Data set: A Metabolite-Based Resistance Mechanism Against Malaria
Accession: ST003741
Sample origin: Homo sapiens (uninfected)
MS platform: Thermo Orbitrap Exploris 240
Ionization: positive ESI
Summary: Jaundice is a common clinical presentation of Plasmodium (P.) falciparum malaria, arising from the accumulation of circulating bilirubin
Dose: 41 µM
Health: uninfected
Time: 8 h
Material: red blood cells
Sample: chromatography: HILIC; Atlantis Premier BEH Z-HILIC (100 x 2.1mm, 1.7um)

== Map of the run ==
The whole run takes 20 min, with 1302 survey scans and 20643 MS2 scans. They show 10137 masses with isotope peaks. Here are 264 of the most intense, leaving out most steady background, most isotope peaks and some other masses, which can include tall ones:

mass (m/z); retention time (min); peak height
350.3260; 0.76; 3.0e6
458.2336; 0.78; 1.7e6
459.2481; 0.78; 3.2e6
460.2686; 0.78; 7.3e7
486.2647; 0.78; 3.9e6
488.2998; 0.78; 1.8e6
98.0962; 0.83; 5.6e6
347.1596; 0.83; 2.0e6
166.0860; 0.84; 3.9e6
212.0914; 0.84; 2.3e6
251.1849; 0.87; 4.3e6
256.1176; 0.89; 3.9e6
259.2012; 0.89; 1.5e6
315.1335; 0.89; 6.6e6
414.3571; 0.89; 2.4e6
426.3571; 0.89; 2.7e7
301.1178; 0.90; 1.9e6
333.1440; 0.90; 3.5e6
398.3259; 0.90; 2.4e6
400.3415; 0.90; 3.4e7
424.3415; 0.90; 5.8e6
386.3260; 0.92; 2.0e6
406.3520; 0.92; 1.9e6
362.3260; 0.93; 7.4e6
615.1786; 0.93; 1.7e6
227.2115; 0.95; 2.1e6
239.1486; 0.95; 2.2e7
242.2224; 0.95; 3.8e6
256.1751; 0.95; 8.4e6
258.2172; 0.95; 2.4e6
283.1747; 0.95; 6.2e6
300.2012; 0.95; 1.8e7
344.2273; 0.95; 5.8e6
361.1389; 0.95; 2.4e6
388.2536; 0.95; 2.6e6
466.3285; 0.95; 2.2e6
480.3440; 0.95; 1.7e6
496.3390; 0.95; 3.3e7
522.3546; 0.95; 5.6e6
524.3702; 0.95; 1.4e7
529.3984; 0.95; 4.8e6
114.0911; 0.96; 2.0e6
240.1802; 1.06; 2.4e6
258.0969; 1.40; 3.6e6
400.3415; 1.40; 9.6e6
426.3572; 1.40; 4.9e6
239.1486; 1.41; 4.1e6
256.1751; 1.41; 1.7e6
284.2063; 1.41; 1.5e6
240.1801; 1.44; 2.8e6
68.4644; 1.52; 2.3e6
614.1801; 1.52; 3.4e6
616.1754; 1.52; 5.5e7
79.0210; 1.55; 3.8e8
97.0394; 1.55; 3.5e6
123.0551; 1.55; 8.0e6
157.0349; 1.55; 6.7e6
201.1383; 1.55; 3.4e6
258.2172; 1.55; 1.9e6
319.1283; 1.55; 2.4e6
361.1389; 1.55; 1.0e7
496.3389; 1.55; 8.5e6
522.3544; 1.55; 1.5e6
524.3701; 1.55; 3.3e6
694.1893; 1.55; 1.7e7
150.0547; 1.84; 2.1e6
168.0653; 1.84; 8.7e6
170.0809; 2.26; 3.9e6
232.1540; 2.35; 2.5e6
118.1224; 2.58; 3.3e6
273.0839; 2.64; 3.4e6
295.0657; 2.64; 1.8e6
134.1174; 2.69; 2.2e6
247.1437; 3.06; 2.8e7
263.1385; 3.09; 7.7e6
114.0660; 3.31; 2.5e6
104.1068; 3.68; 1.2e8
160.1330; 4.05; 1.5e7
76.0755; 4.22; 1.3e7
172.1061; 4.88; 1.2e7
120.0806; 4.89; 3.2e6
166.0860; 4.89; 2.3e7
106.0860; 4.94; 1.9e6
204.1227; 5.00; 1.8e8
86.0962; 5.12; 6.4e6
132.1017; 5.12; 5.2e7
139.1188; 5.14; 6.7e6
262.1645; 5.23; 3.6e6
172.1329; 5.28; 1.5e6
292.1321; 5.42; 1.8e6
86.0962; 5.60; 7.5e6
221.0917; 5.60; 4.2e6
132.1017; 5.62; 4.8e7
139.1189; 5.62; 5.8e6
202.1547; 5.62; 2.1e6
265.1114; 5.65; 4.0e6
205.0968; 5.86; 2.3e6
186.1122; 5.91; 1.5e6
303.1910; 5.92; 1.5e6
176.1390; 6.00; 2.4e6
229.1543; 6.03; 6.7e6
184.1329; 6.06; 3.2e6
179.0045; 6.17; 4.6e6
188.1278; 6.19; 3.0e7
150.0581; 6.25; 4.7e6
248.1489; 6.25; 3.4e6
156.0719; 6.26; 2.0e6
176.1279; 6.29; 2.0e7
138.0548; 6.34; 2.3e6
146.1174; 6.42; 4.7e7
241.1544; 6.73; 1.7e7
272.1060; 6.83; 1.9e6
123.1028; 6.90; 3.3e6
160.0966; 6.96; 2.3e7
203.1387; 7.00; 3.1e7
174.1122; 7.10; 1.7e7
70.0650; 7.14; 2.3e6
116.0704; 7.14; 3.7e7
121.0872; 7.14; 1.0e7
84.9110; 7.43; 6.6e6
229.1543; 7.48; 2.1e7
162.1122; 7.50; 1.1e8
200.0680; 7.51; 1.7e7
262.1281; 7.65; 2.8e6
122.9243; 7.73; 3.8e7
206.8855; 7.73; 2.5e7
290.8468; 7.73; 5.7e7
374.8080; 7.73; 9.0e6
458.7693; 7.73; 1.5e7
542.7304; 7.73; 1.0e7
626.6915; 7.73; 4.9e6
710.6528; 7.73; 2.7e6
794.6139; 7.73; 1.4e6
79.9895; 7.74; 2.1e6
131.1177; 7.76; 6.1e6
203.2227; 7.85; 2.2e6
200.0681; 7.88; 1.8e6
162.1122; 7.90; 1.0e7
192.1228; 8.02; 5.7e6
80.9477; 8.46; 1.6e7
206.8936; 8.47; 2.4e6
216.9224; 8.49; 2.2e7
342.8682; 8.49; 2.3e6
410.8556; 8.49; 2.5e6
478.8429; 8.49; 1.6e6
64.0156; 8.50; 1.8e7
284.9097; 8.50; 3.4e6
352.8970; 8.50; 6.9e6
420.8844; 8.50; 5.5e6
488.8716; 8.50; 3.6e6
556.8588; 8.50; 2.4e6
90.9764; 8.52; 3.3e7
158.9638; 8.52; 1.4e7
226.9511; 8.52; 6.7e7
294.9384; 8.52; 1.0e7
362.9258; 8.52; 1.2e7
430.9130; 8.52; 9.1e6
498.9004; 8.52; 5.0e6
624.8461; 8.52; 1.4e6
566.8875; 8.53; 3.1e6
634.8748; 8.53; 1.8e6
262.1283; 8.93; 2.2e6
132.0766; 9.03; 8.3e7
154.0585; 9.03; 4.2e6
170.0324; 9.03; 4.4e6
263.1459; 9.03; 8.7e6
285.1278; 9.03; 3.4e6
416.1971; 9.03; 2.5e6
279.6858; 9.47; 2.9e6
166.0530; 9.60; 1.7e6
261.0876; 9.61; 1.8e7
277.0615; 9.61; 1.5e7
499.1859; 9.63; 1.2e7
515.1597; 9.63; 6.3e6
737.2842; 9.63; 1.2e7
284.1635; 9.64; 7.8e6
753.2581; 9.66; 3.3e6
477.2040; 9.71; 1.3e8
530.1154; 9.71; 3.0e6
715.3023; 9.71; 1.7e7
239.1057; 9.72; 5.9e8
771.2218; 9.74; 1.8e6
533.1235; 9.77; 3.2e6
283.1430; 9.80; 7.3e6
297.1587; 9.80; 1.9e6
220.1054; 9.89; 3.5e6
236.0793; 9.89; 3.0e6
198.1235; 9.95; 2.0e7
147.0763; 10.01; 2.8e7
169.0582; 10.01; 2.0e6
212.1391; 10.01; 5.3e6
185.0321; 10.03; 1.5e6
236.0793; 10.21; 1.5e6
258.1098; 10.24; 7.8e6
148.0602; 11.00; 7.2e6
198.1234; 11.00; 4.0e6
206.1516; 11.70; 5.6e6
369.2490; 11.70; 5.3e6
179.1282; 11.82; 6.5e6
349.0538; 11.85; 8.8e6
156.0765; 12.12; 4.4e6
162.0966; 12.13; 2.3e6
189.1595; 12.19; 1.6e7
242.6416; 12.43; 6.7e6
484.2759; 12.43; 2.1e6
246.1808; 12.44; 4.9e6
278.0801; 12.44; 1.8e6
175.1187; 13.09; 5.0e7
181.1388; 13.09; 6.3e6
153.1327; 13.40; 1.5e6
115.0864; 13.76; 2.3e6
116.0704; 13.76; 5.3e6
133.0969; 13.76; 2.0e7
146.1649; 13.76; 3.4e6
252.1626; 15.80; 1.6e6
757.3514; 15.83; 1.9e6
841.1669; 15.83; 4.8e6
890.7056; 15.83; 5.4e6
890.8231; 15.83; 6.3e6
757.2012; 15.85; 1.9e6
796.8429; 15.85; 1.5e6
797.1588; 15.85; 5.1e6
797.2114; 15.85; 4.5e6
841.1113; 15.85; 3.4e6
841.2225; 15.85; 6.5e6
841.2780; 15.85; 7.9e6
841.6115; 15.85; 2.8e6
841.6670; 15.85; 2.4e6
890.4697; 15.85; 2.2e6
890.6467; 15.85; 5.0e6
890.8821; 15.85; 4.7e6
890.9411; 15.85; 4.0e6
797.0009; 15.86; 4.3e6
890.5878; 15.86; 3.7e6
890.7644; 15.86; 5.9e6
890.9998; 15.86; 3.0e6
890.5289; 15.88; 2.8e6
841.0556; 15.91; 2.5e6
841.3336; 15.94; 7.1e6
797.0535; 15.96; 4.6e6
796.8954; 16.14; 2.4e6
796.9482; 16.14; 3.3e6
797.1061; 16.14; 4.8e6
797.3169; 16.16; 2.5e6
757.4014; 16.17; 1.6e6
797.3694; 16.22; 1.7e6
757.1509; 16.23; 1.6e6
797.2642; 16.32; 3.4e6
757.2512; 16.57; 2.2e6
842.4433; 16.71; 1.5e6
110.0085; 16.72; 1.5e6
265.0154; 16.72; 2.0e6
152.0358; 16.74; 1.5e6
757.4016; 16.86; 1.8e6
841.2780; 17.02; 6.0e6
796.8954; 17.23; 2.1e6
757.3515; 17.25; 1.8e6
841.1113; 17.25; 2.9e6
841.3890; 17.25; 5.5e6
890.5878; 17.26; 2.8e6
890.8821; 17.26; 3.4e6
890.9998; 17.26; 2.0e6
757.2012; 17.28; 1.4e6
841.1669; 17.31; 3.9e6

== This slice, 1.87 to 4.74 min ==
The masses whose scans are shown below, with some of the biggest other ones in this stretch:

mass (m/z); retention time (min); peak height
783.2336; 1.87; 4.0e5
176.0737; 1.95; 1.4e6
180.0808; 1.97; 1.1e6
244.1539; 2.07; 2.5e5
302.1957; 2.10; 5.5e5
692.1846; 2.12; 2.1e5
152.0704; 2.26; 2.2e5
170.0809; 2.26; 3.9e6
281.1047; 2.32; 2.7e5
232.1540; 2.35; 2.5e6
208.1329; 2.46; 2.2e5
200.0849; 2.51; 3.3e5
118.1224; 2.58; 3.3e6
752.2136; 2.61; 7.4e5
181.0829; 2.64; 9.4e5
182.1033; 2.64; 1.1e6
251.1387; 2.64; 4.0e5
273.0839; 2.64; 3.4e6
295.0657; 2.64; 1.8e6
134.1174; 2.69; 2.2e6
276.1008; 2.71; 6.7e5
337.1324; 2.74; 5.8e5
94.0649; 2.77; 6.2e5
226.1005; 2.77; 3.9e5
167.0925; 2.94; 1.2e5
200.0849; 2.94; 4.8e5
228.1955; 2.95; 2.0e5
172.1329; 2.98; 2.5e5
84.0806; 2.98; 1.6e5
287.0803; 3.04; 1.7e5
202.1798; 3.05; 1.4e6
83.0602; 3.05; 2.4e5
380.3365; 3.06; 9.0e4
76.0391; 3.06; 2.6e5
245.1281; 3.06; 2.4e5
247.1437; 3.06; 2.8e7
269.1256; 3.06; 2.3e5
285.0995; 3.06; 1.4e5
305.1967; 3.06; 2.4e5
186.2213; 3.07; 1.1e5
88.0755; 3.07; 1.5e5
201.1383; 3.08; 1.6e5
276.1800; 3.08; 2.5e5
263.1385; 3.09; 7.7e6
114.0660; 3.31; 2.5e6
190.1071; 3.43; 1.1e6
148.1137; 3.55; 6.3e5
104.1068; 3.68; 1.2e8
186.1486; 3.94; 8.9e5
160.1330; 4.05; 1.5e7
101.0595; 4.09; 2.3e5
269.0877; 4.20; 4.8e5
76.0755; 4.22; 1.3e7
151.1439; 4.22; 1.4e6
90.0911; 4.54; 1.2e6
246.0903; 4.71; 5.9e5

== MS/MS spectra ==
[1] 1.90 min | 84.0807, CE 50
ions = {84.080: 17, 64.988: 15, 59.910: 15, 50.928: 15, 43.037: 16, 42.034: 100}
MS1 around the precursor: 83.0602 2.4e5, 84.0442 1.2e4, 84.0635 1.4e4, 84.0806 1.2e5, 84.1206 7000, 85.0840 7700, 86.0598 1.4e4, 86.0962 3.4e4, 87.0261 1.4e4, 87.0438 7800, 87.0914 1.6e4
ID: Composition C5H10N+; not identified further. May be an in-source fragment.
Annotated peaks: m/z 42.034 C2H4N+ loss of C3H6 | m/z 84.080 C5H10N+ (precursor)

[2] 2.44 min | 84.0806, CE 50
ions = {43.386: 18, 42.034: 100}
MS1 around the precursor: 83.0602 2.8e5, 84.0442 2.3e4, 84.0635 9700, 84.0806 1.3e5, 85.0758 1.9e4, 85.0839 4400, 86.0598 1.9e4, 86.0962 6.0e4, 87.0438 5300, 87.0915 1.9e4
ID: C5H10N+; most likely C5H9N as [M+H]+. No structure assigned. A better scan would help confirm this.
Possible structures for C5H9N [M+H]+ (probability): Pentanenitrile, CCCCC#N (0.14) | Isovaleronitrile, CC(C)CC#N (0.06) | not listed (0.80)
Annotated peaks: m/z 42.034 C2H4N+ loss of C3H6

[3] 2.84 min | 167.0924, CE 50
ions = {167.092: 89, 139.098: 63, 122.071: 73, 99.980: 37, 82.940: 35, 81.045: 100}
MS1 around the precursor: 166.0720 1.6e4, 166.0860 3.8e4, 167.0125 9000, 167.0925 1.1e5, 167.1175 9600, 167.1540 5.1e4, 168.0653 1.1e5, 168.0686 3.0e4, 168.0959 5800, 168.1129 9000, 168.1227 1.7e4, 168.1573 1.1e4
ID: C7H11N4O+; most likely C7H10N4O as [M+H]+. No structure assigned.
Possible structures for C7H10N4O [M+H]+ (probability): 4-amino-5-formamidomethyl-2-methylpyrimidine, Cc1ncc(CNC=O)c(N)n1 (0.41) | Cc1cnc(CNC=O)nc1N (in silico) (0.07) | not listed (0.52)
Annotated peaks: m/z 81.045 C4H5N2+ loss of C3H6N2O | m/z 122.071 C6H8N3+ loss of CH3NO | m/z 139.098 C6H11N4+ loss of CO | m/z 167.092 C7H11N4O+ (precursor)

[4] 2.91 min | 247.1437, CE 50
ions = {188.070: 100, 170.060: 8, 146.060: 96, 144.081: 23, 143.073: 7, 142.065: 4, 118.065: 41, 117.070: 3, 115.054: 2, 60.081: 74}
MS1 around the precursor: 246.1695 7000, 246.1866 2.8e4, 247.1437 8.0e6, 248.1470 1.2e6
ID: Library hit: Hypaphorine; C14H18N2O2; [M+H]+; C[N+](C)(C)C(Cc1c[nH]c2ccccc12)C(=O)[O-].
Annotated peaks: m/z 60.081 C3H10N+ protonated trimethylamine | m/z 115.054 C9H7+ loss of C5H12N2O2 | m/z 117.070 C9H9+ loss of C5H10N2O2 | m/z 118.065 C8H8N+ loss of C6H11NO2 | m/z 142.065 C10H8N+ loss of C4H11NO2 | m/z 144.081 C10H10N+ loss of C4H9NO2 | m/z 146.060 C9H8NO+ loss of C5H11NO | m/z 170.060 C11H8NO+ | m/z 188.070 C11H10NO2+ loss of C3H9N

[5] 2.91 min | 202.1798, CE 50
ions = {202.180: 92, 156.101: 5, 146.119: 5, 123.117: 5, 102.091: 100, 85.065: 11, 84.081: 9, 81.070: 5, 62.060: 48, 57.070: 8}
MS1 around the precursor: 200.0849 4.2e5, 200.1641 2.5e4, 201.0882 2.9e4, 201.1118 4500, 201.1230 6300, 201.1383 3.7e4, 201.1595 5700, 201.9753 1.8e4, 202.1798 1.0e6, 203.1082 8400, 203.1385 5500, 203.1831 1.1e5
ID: [M+H]+ of 4-Hydroxy-1-(2-hydroxyethyl)-2,2,6,6-tetramethylpiperidine (C11H23NO2); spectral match. CC1(C)CC(O)CC(C)(C)N1CCO.
Annotated peaks: m/z 57.070 C4H9+ loss of C7H15NO2 | m/z 62.060 C2H8NO+ loss of C9H16O | m/z 81.070 C6H9+ | m/z 84.081 C5H10N+ tetrahydropyridinium (piperidine type) | m/z 85.065 C5H9O+ loss of C6H15NO | m/z 102.091 C5H12NO+ loss of C6H12O | m/z 123.117 C9H15+ | m/z 202.180 C11H24NO2+ (precursor)

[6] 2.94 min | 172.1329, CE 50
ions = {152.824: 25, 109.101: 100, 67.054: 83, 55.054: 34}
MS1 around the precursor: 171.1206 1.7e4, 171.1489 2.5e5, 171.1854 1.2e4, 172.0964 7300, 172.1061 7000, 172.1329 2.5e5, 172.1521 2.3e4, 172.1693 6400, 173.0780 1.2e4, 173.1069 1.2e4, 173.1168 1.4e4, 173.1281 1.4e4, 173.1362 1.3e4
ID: Composition C9H18NO2+; not identified further.
Annotated peaks: m/z 55.054 C4H7+ loss of C5H11NO2 | m/z 67.054 C5H7+ loss of C4H11NO2 | m/z 109.101 C8H13+ loss of CH5NO2

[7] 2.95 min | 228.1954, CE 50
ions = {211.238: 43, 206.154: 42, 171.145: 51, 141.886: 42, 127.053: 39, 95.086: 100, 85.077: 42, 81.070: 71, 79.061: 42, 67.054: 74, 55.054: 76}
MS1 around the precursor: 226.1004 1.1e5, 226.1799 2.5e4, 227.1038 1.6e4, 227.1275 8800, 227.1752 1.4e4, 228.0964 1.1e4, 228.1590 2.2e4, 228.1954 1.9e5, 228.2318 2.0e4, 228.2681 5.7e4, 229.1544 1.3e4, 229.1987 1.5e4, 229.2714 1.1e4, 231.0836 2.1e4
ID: Composition C13H26NO2+; not identified further.
Annotated peaks: m/z 55.054 C4H7+ loss of C9H19NO2 | m/z 67.054 C5H7+ loss of C8H19NO2 | m/z 81.070 C6H9+ loss of C7H17NO2 | m/z 95.086 C7H11+ loss of C6H15NO2

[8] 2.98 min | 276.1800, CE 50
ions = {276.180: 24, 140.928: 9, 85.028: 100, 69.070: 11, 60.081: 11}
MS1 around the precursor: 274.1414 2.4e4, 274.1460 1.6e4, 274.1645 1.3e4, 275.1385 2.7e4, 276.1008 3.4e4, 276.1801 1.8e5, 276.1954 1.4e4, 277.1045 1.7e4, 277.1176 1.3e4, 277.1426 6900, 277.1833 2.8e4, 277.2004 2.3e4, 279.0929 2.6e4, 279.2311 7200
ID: Composition C13H26NO5+; not identified further.
Annotated peaks: m/z 60.081 C3H10N+ | m/z 69.070 C5H9+ | m/z 85.028 C4H5O2+ loss of C9H21NO3 | m/z 276.180 C13H26NO5+ (precursor)

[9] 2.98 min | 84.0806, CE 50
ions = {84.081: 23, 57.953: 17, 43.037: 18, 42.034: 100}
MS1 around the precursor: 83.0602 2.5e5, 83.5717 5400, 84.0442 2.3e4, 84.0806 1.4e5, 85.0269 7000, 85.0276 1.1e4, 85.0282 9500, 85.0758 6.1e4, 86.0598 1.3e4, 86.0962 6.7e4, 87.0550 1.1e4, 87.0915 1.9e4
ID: Composition C5H10N+; not identified further. May be an in-source fragment.
Annotated peaks: m/z 42.034 C2H4N+ loss of C3H6 | m/z 84.081 C5H10N+ (precursor)

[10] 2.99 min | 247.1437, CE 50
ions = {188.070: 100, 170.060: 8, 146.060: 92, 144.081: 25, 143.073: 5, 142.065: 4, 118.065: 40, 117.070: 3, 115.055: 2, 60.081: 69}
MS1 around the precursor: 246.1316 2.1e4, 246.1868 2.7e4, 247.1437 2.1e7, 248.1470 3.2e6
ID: Hypaphorine, C14H18N2O2, [M+H]+, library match (level 2). SMILES C[N+](C)(C)C(Cc1c[nH]c2ccccc12)C(=O)[O-].
Annotated peaks: m/z 60.081 C3H10N+ protonated trimethylamine | m/z 115.055 C9H7+ loss of C5H12N2O2 | m/z 117.070 C9H9+ loss of C5H10N2O2 | m/z 118.065 C8H8N+ loss of C6H11NO2 | m/z 142.065 C10H8N+ loss of C4H11NO2 | m/z 144.081 C10H10N+ loss of C4H9NO2 | m/z 146.060 C9H8NO+ loss of C5H11NO | m/z 170.060 C11H8NO+ | m/z 188.070 C11H10NO2+ loss of C3H9N

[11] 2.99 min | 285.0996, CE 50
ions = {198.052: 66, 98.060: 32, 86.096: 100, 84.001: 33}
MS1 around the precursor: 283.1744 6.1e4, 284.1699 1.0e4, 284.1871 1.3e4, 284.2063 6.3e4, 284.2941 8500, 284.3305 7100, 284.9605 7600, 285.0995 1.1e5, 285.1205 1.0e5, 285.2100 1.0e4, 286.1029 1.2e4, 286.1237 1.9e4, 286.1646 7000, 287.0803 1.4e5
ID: Comes out with scan 4, and the two masses fit one molecule, C14H18N2O2, as [M+H]+ there and [M+K]+ here. That would make the ion C14H18KN2O2+.
Annotated peaks: m/z 86.096 C5H12N+ loss of C9H6KNO2 | m/z 98.060 C5H8NO+ loss of C9H10KNO

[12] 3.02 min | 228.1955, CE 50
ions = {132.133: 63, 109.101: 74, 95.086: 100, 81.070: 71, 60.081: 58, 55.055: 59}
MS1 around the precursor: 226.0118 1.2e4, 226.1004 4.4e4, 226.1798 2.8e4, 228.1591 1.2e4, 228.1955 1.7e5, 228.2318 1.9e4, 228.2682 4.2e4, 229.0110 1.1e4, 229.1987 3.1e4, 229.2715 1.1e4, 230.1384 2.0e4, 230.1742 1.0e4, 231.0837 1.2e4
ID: Composition C13H26NO2+; not identified further.
Annotated peaks: m/z 55.055 C4H7+ loss of C9H19NO2 | m/z 81.070 C6H9+ loss of C7H17NO2 | m/z 95.086 C7H11+ loss of C6H15NO2 | m/z 109.101 C8H13+ loss of C5H13NO2

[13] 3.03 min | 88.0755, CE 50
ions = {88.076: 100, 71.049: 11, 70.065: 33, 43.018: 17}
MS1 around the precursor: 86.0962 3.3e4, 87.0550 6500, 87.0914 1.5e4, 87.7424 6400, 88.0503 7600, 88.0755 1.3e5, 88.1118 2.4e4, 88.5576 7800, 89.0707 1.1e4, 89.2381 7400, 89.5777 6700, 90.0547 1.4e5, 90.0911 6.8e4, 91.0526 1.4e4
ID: C4H10NO+; most likely C4H9NO as [M+H]+. No structure assigned.
Possible structures for C4H9NO [M+H]+ (probability): 3-aminobutan-2-one, CC(=O)C(C)N (0.23) | 4-iminobutan-2-ol, CC(O)CC=N (0.03) | not listed (0.74)
Annotated peaks: m/z 43.018 C2H3O+ loss of C2H7N | m/z 70.065 C4H8N+ loss of H2O | m/z 71.049 C4H7O+ loss of NH3 | m/z 88.076 C4H10NO+ (precursor)

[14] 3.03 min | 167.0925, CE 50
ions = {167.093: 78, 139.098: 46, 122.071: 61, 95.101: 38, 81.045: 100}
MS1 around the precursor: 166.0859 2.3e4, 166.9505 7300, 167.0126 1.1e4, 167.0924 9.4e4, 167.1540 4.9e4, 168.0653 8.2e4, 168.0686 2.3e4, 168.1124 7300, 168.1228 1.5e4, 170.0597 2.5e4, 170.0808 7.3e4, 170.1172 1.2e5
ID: C7H11N4O+; most likely C7H10N4O as [M+H]+. No structure assigned.
Possible structures for C7H10N4O [M+H]+ (probability): 4-amino-5-formamidomethyl-2-methylpyrimidine, Cc1ncc(CNC=O)c(N)n1 (0.42) | Cc1cnc(CNC=O)nc1N (in silico) (0.07) | not listed (0.51)
Annotated peaks: m/z 81.045 C4H5N2+ loss of C3H6N2O | m/z 122.071 C6H8N3+ loss of CH3NO | m/z 139.098 C6H11N4+ loss of CO | m/z 167.093 C7H11N4O+ (precursor)

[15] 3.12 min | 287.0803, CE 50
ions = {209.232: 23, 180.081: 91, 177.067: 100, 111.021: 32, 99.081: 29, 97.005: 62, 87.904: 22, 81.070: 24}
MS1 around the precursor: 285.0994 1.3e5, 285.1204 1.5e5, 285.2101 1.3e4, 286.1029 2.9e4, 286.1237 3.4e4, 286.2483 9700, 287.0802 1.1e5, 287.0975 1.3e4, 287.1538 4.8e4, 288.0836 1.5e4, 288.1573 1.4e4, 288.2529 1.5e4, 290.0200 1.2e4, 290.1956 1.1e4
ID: Ion formula probably C9H21O6P2+.
Possible structures for C9H20O6P2 [M+H]+ (probability): CCC1(COP(C)(=O)OC)COP(C)(=O)OC1 (0.37) | not listed (0.63)
Annotated peaks: m/z 81.070 C6H9+ | m/z 97.005 CH6O3P+ loss of C8H15O3P | m/z 99.081 C6H11O+ loss of C3H10O5P2 | m/z 111.021 C2H8O3P+ loss of C7H13O3P | m/z 177.067 C7H14O3P+ loss of C2H7O3P

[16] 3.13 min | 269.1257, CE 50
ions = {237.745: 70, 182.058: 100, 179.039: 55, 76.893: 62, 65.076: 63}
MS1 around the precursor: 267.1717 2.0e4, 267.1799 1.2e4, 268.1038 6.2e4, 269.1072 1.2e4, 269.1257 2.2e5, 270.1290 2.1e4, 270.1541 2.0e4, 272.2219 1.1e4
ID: This mass peaks at the same time as that of scan 4, and together they fit one molecule, C14H18N2O2, as [M+H]+ there and [M+Na]+ here. So this ion is probably C14H18N2NaO2+.

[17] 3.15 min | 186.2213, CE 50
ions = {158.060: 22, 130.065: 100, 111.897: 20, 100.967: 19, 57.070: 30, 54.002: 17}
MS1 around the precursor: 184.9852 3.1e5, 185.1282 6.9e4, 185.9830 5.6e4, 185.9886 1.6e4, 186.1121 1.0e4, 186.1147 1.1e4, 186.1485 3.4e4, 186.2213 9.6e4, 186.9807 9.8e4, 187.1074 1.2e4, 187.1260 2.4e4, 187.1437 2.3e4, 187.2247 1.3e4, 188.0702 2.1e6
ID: Ion formula probably C12H28N+. Much of the strong signal is not assigned to this ion. The spectrum may be mixed.

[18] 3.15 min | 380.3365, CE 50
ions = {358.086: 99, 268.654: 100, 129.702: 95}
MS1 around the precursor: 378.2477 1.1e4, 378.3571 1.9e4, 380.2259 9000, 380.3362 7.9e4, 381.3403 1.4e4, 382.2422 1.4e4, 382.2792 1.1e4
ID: Ion formula probably C20H46NO5+. A better scan would help confirm this. Much of the strong signal is not assigned to this ion.

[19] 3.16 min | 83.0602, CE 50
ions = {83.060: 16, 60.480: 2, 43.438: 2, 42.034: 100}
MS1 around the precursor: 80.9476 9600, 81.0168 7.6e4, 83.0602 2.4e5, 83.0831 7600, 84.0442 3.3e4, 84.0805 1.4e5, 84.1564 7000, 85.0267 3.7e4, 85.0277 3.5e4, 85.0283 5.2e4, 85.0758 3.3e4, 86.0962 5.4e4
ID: Composition C4H7N2+; not identified further. A better scan would help confirm this.
Annotated peaks: m/z 42.034 C2H4N+ loss of C2H3N | m/z 83.060 C4H7N2+ (precursor)

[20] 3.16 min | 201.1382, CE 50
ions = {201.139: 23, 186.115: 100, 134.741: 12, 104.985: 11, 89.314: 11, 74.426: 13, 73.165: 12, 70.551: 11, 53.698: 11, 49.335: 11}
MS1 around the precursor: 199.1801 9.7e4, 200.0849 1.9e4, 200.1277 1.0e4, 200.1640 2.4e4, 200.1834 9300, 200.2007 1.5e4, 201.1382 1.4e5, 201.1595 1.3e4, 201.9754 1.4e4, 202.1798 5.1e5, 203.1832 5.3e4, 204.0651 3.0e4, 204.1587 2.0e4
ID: C13H17N2+; most likely C13H16N2 as [M+H]+. No structure assigned. A better scan would help confirm this.
Annotated peaks: m/z 186.115 C12H14N2+• | m/z 201.139 C13H17N2+ (precursor)

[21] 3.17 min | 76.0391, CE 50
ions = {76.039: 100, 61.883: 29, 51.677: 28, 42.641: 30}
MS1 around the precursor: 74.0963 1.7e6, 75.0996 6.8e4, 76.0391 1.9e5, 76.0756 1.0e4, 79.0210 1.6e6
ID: Ion formula probably C2H6NO2+. A better scan would help confirm this.

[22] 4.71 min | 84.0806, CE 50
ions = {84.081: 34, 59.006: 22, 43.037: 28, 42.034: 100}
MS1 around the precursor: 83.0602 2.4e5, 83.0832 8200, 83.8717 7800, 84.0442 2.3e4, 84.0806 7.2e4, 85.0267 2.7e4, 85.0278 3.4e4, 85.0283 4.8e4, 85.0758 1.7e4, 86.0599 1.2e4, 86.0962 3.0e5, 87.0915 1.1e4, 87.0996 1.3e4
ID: Composition C5H10N+; not identified further. May be an in-source fragment.
Annotated peaks: m/z 42.034 C2H4N+ loss of C3H6 | m/z 84.081 C5H10N+ (precursor)

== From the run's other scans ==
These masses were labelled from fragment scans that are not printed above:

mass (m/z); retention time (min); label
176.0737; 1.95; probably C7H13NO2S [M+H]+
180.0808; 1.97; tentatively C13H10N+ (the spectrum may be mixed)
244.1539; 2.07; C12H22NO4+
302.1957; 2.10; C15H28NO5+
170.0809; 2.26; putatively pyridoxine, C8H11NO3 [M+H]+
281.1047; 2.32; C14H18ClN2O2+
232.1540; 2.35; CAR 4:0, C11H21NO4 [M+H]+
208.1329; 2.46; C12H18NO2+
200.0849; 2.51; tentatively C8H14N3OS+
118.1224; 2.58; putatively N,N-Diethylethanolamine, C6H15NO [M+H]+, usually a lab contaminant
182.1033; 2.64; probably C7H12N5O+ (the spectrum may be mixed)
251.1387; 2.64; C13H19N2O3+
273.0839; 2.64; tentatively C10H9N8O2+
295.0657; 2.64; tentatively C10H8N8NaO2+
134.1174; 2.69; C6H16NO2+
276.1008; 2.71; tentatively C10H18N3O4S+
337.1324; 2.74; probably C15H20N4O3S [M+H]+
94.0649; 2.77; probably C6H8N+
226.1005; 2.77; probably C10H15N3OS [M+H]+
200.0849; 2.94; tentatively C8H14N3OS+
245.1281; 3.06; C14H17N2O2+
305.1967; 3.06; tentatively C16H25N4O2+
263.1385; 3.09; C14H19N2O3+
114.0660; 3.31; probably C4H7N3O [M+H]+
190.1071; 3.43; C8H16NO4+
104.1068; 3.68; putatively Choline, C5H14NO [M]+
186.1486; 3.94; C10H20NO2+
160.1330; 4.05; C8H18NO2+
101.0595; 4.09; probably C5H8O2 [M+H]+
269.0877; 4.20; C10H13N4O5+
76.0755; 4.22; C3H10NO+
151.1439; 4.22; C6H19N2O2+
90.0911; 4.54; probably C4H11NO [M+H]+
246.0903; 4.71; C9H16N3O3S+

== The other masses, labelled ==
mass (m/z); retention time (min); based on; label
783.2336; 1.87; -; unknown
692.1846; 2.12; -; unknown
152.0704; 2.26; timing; probably [M+H-H2O]+ of the molecule that gives 170.0809 (putatively pyridoxine)
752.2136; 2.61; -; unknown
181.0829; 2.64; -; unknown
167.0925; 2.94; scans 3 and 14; probably C7H10N4O [M+H]+
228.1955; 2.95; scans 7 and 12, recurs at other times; C13H26NO2+ (perhaps background, or a peak's tail)
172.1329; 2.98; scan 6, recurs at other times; C9H18NO2+ (perhaps background, or a peak's tail)
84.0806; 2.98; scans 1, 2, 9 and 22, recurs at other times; probably C5H9N [M+H]+ (perhaps background, or a peak's tail)
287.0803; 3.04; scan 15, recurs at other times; tentatively C9H21O6P2+ (perhaps background, or a peak's tail)
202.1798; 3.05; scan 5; putatively 4-Hydroxy-1-(2-hydroxyethyl)-2,2,6,6-tetramethylpiperidine, C11H23NO2 [M+H]+, usually a lab contaminant
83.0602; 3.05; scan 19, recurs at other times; probably C4H7N2+ (perhaps background, or a peak's tail)
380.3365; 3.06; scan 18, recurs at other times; tentatively C20H46NO5+ (the spectrum may be mixed) (perhaps background, or a peak's tail)
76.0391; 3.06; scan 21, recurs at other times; tentatively C2H6NO2+ (perhaps background, or a peak's tail)
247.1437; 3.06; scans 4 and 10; putatively Hypaphorine, C14H18N2O2 [M+H]+
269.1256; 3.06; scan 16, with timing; probably [M+Na]+ of the molecule that gives 247.1437 (putatively Hypaphorine)
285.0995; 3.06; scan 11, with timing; probably [M+K]+ of the molecule that gives 247.1437 (putatively Hypaphorine)
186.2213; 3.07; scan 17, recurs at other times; tentatively C12H28N+ (the spectrum may be mixed) (perhaps background, or a peak's tail)
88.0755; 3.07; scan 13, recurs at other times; probably C4H9NO [M+H]+ (perhaps background, or a peak's tail)
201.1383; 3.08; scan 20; probably C13H16N2 [M+H]+
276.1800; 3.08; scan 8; C13H26NO5+
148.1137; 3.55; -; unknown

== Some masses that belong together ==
- At 2.26 min, 2 masses probably come from one molecule, putatively pyridoxine (C8H11NO3): 170.0809 [M+H]+ and 152.0704 [M+H-H2O]+.
- At 3.06 min, 3 masses probably come from one molecule, putatively Hypaphorine (C14H18N2O2): 247.1437 [M+H]+, 269.1256 [M+Na]+ and 285.0995 [M+K]+.